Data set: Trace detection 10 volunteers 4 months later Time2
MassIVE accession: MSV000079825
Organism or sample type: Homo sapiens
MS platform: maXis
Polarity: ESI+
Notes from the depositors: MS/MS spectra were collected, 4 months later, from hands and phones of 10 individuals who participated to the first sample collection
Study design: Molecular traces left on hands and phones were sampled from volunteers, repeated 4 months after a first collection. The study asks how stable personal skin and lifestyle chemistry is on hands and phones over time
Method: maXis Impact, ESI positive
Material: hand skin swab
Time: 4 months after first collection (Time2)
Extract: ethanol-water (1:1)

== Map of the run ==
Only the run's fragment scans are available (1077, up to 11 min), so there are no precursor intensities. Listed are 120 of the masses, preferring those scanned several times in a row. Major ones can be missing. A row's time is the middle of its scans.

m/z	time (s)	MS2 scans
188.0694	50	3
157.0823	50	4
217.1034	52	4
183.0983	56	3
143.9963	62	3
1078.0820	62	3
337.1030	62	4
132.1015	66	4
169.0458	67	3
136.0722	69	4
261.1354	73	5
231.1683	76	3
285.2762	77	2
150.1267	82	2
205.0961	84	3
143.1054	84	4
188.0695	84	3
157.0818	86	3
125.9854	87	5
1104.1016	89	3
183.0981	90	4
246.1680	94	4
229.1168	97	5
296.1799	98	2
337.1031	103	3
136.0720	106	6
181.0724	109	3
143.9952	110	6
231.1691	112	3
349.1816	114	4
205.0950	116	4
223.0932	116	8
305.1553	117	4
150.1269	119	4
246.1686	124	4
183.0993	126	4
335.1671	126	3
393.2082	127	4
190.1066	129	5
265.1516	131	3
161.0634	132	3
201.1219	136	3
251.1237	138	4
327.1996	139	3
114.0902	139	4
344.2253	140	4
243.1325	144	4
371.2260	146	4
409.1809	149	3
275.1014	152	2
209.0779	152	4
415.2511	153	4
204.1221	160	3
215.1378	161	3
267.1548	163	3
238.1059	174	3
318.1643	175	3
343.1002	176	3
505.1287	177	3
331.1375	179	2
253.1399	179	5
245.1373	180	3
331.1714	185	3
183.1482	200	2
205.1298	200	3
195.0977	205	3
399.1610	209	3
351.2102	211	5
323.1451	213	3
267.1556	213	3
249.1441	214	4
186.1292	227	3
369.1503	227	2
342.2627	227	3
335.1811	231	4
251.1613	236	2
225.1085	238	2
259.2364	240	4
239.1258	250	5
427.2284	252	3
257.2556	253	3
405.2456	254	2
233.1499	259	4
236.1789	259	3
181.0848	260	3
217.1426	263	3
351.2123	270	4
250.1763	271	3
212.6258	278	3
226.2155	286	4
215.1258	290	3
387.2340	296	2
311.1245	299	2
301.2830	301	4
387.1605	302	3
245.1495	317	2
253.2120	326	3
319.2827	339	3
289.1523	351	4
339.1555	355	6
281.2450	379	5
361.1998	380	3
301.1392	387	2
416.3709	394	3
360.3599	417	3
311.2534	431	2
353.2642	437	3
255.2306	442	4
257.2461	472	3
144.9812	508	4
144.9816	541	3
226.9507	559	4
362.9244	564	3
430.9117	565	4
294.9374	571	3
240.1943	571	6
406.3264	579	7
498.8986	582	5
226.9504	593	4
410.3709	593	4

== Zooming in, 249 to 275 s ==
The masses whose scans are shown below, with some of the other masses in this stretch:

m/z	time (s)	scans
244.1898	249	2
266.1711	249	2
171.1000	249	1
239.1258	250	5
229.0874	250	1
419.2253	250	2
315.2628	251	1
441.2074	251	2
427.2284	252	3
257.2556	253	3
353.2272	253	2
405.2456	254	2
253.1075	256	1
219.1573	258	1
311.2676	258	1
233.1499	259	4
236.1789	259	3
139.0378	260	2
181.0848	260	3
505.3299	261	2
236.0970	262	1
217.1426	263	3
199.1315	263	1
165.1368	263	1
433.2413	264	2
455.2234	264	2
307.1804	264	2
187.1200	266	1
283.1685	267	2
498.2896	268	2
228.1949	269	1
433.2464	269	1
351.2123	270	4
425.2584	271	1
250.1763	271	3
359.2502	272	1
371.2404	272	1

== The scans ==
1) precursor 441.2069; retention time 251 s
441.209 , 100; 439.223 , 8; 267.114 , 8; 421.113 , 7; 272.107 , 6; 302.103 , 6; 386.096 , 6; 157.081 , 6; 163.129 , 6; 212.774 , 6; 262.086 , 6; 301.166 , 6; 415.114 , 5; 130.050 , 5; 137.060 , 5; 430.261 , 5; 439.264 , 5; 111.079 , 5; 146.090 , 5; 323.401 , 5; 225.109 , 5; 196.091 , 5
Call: Tentative composition C20H34NaO9+. Another ion of the same compound would help confirm this.

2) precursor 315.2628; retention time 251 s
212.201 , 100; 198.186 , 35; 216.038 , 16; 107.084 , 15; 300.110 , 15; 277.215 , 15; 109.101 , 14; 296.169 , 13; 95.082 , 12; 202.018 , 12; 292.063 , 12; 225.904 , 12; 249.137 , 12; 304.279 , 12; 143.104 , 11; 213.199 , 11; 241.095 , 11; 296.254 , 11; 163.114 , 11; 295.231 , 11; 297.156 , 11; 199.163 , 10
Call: Tentative composition C17H35N2O3+. This scan alone may not settle the call.

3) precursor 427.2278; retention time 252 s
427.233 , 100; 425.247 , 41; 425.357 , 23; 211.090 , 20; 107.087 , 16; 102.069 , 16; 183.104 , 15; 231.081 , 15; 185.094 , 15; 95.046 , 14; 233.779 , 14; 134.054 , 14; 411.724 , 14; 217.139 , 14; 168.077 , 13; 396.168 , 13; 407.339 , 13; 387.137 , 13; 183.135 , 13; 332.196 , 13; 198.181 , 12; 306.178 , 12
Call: Ion formula C20H36NaO8+; adduct and structure open. Another ion of the same compound would help confirm this. Some main peaks are unassigned, so the spectrum may be mixed.

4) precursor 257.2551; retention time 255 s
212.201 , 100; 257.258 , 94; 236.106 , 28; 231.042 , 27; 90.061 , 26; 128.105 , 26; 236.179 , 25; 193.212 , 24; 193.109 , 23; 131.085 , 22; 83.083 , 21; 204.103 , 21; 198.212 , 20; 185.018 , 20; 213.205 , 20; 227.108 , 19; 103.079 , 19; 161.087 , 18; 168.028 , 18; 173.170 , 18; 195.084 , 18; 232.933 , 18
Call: Tentative composition C15H33N2O+. This scan alone may not settle the call. Some main peaks are unassigned, so the spectrum may be mixed.

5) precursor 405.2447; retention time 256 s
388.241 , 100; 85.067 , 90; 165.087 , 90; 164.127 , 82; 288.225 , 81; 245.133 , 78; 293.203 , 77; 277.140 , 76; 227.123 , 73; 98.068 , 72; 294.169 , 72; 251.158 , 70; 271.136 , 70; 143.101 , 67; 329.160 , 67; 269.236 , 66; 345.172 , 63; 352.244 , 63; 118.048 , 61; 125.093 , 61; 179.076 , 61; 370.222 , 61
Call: Ion formula C20H37O8+; adduct and structure open. This scan alone may not settle the call. Some main peaks are unassigned, so the spectrum may be mixed.

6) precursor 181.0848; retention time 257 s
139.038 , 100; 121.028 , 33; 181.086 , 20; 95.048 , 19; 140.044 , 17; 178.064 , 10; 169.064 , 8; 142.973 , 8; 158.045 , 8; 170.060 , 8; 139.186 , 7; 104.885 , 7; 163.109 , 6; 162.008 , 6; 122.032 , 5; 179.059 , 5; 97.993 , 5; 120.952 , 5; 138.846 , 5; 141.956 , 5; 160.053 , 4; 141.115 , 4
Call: [M+H]+ of C10H12O3, probably Propylparaben, CCCOC(=O)c1ccc(O)cc1. (p = 0.71).
Fragment ions:
- m/z 181.086 C10H13O3+ (precursor)
- m/z 139.038 C7H7O3+ loss of C3H6
- m/z 121.028 C7H5O2+ (piece *C(=O)c1ccc(O)cc1)
- m/z 95.048 C6H7O+ (piece *c1ccc(O)cc1)
Chance of each structure for C10H12O3 [M+H]+:
- Propylparaben, CCCOC(=O)c1ccc(O)cc1 (0.71)
- Isopropylparaben, CC(C)OC(=O)c1ccc(O)cc1 (0.05)
- something else (0.24)

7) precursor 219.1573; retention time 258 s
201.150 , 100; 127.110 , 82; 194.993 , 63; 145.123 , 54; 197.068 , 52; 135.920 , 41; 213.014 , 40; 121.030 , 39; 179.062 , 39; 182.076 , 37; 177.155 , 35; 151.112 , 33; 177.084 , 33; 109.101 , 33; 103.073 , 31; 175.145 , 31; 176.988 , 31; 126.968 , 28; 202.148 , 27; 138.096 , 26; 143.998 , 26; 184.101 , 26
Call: A weak lead: MG 8:0, C11H22O4, [M+H]+. Some main peaks are unassigned, so the spectrum may be mixed.

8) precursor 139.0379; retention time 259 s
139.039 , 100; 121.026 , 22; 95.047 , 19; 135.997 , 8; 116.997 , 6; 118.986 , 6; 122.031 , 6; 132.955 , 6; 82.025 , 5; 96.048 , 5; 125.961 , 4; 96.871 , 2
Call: Tentative composition C7H7O3+. May be an in-source fragment.

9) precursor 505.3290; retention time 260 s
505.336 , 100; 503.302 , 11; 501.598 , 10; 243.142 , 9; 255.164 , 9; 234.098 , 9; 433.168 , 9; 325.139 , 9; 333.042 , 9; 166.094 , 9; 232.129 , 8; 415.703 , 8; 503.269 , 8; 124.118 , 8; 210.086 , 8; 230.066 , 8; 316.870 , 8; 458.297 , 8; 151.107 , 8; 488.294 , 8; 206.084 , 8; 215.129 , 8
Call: Tentative composition C24H50NaO9+. Another ion of the same compound would help confirm this.

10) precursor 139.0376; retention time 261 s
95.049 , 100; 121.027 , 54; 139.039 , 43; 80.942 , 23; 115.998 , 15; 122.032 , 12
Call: Ion formula C7H7O3+; adduct and structure open. May be an in-source fragment. (p = 0.95).
Fragment ions:
- m/z 139.039 C7H7O3+ (precursor)
- m/z 121.027 C7H5O2+ loss of H2O
- m/z 95.049 C6H7O+ loss of CO2

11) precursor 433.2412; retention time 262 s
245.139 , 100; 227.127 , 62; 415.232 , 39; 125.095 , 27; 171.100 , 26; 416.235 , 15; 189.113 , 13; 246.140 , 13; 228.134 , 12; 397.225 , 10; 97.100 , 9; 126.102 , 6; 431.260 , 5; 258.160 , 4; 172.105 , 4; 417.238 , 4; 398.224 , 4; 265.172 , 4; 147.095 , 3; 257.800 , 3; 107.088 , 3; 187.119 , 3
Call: Tentative composition C21H37O9+.
Fragment ions:
- m/z 415.232 C21H35O8+ loss of H2O
- m/z 397.225 C21H33O7+ loss of 2 H2O
- m/z 245.139 C12H21O5+ loss of C9H16O4
- m/z 227.127 C12H19O4+
- m/z 189.113 C9H17O4+
- m/z 171.100 C9H15O3+
- m/z 125.095 C8H13O+
- m/z 97.100 C7H13+

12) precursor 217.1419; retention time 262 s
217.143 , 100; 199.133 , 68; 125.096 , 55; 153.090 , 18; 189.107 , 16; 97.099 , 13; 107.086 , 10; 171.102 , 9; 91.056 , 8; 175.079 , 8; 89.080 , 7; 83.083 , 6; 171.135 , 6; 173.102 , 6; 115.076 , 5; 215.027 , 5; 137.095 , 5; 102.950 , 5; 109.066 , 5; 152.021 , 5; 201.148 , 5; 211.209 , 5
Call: [M+H]+ of C11H20O4; best candidate, uncertain: azelaic acid monoethyl ester, CCOC(=O)CCCCCCCC(=O)O. (p = 0.65).
Fragment ions:
- m/z 217.143 C11H21O4+ (precursor)
- m/z 199.133 C11H19O3+ loss of H2O
- m/z 171.102 C9H15O3+ loss of C2H6O
- m/z 153.090 C9H13O2+
- m/z 137.095 C9H13O+
- m/z 125.096 C8H13O+ loss of C3H8O3
- m/z 115.076 C6H11O2+ loss of C5H10O2
- m/z 109.066 C7H9O+
- m/z 107.086 C8H11+
- m/z 97.099 C7H13+ loss of C4H8O4
Chance of each structure for C11H20O4 [M+H]+:
- azelaic acid monoethyl ester, CCOC(=O)CCCCCCCC(=O)O (0.65)
- something else (0.35)

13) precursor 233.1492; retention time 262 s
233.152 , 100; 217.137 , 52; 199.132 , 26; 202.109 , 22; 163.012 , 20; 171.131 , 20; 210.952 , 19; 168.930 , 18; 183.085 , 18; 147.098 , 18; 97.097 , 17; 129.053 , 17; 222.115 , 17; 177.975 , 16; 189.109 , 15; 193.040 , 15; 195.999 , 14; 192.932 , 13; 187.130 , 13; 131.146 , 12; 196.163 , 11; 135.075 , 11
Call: Tentative composition C13H22NaO2+. Another ion of the same compound would help confirm this. Some main peaks are unassigned, so the spectrum may be mixed.

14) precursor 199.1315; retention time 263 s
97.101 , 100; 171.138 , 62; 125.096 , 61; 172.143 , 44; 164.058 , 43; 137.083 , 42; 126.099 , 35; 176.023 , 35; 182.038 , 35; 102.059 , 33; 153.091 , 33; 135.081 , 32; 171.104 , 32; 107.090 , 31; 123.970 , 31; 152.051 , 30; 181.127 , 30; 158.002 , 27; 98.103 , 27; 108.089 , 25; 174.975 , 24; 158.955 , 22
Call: Tentative composition C11H19O3+. This scan alone may not settle the call.

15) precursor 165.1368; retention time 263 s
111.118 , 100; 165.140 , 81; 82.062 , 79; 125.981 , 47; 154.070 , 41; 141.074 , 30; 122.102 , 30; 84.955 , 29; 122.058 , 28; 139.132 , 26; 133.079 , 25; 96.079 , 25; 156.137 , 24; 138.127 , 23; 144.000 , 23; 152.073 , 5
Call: Tentative composition C10H17N2+. This scan alone may not settle the call. Some main peaks are unassigned, so the spectrum may be mixed.

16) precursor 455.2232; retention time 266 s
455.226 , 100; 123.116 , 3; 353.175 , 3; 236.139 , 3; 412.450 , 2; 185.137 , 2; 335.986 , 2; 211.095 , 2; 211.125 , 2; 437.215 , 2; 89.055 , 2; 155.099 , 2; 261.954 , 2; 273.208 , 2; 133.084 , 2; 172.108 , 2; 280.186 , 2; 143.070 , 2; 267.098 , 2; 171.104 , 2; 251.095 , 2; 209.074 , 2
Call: Ion formula C21H36NaO9+; adduct and structure open. Another ion of the same compound would help confirm this.

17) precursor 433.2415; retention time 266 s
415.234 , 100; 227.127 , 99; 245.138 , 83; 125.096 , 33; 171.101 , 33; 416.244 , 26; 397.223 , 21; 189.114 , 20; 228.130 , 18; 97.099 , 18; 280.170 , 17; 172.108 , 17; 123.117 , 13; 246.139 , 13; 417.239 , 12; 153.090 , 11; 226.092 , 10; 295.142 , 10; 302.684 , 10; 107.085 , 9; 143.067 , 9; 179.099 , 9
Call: Tentative composition C21H37O9+.
Fragment ions:
- m/z 415.234 C21H35O8+ loss of H2O
- m/z 397.223 C21H33O7+ loss of 2 H2O
- m/z 245.138 C12H21O5+ loss of C9H16O4
- m/z 227.127 C12H19O4+
- m/z 189.114 C9H17O4+
- m/z 171.101 C9H15O3+
- m/z 153.090 C9H13O2+
- m/z 125.096 C8H13O+
- m/z 123.117 C9H15+
- m/z 107.085 C8H11+
- m/z 97.099 C7H13+

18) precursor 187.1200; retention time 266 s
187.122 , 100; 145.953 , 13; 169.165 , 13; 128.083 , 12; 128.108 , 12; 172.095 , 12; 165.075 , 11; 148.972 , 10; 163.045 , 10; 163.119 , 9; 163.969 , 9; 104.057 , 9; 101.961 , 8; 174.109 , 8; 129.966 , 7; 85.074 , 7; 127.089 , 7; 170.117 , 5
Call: Ion formula C10H16N2Na+; adduct and structure open. Another ion of the same compound would help confirm this.

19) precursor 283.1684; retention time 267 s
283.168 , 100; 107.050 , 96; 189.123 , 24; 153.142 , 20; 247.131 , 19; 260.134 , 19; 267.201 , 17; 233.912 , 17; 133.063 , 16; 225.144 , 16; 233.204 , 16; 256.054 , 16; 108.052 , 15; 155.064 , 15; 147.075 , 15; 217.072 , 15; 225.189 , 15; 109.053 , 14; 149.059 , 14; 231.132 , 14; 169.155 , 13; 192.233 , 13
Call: Tentative composition C19H23O2+. This scan alone may not settle the call. Some main peaks are unassigned, so the spectrum may be mixed.

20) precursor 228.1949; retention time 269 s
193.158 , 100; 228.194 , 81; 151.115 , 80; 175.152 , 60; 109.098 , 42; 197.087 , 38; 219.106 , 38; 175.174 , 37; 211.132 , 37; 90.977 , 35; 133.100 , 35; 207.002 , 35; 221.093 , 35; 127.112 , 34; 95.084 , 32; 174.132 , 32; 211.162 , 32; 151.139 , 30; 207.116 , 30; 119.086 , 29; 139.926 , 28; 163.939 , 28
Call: Tentative composition C13H26NO2+. Some main peaks are unassigned, so the spectrum may be mixed.

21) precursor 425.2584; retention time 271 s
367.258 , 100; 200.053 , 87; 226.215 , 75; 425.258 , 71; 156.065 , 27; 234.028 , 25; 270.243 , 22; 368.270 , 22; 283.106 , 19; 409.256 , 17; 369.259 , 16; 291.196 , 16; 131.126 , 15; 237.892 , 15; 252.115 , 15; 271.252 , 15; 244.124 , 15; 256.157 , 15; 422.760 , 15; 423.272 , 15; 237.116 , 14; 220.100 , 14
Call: Tentative composition C20H38N2NaO6+. Another ion of the same compound would help confirm this. (p = 0.50).
Fragment ions:
- m/z 425.258 C20H38N2NaO6+ (precursor)
- m/z 369.259 C19H38NaO5+ loss of CN2O
- m/z 291.196 C18H27O3+
- m/z 270.243 C16H32NO2+ loss of C4H6NNaO4
- m/z 256.157 C13H22NO4+ loss of C7H16NNaO2
- m/z 226.215 C14H28NO+ loss of C6H10NNaO5
- m/z 156.065 C7H10NO3+

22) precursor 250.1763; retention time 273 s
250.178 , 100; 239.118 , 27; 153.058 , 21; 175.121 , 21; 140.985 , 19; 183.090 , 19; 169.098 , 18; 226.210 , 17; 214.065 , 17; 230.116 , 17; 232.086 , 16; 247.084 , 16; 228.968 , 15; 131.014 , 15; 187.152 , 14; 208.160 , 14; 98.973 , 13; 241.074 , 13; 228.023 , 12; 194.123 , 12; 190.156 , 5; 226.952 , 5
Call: Tentative composition C15H24NO2+. This scan alone may not settle the call. Some main peaks are unassigned, so the spectrum may be mixed.

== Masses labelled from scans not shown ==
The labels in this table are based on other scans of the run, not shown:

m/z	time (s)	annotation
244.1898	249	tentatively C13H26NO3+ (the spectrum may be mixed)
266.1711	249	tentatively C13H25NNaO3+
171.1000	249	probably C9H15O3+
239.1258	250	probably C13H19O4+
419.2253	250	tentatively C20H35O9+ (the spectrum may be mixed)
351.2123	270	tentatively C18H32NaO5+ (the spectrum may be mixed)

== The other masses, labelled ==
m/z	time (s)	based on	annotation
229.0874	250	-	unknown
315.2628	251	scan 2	tentatively C17H35N2O3+
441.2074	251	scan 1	tentatively C20H34NaO9+
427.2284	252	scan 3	probably C20H36NaO8+ (the spectrum may be mixed)
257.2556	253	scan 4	tentatively C15H33N2O+ (the spectrum may be mixed)
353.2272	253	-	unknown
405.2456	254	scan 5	probably C20H37O8+ (the spectrum may be mixed)
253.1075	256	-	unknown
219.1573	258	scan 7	tentatively MG 8:0, C11H22O4 [M+H]+ (the spectrum may be mixed)
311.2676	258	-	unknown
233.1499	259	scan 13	tentatively C13H22NaO2+ (the spectrum may be mixed)
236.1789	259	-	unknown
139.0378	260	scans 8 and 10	tentatively C7H7O3+
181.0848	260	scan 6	likely Propylparaben, C10H12O3 [M+H]+
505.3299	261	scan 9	tentatively C24H50NaO9+
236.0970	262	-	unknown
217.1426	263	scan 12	tentatively azelaic acid monoethyl ester, C11H20O4 [M+H]+
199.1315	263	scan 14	tentatively C11H19O3+
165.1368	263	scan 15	tentatively C10H17N2+ (the spectrum may be mixed)
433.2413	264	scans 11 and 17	tentatively C21H37O9+
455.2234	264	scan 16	probably C21H36NaO9+
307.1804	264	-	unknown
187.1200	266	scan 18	probably C10H16N2Na+
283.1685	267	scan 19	tentatively C19H23O2+ (the spectrum may be mixed)
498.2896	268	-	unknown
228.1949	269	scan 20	tentatively C13H26NO2+ (the spectrum may be mixed)
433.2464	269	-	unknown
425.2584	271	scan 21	tentatively C20H38N2NaO6+
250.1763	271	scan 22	tentatively C15H24NO2+ (the spectrum may be mixed)
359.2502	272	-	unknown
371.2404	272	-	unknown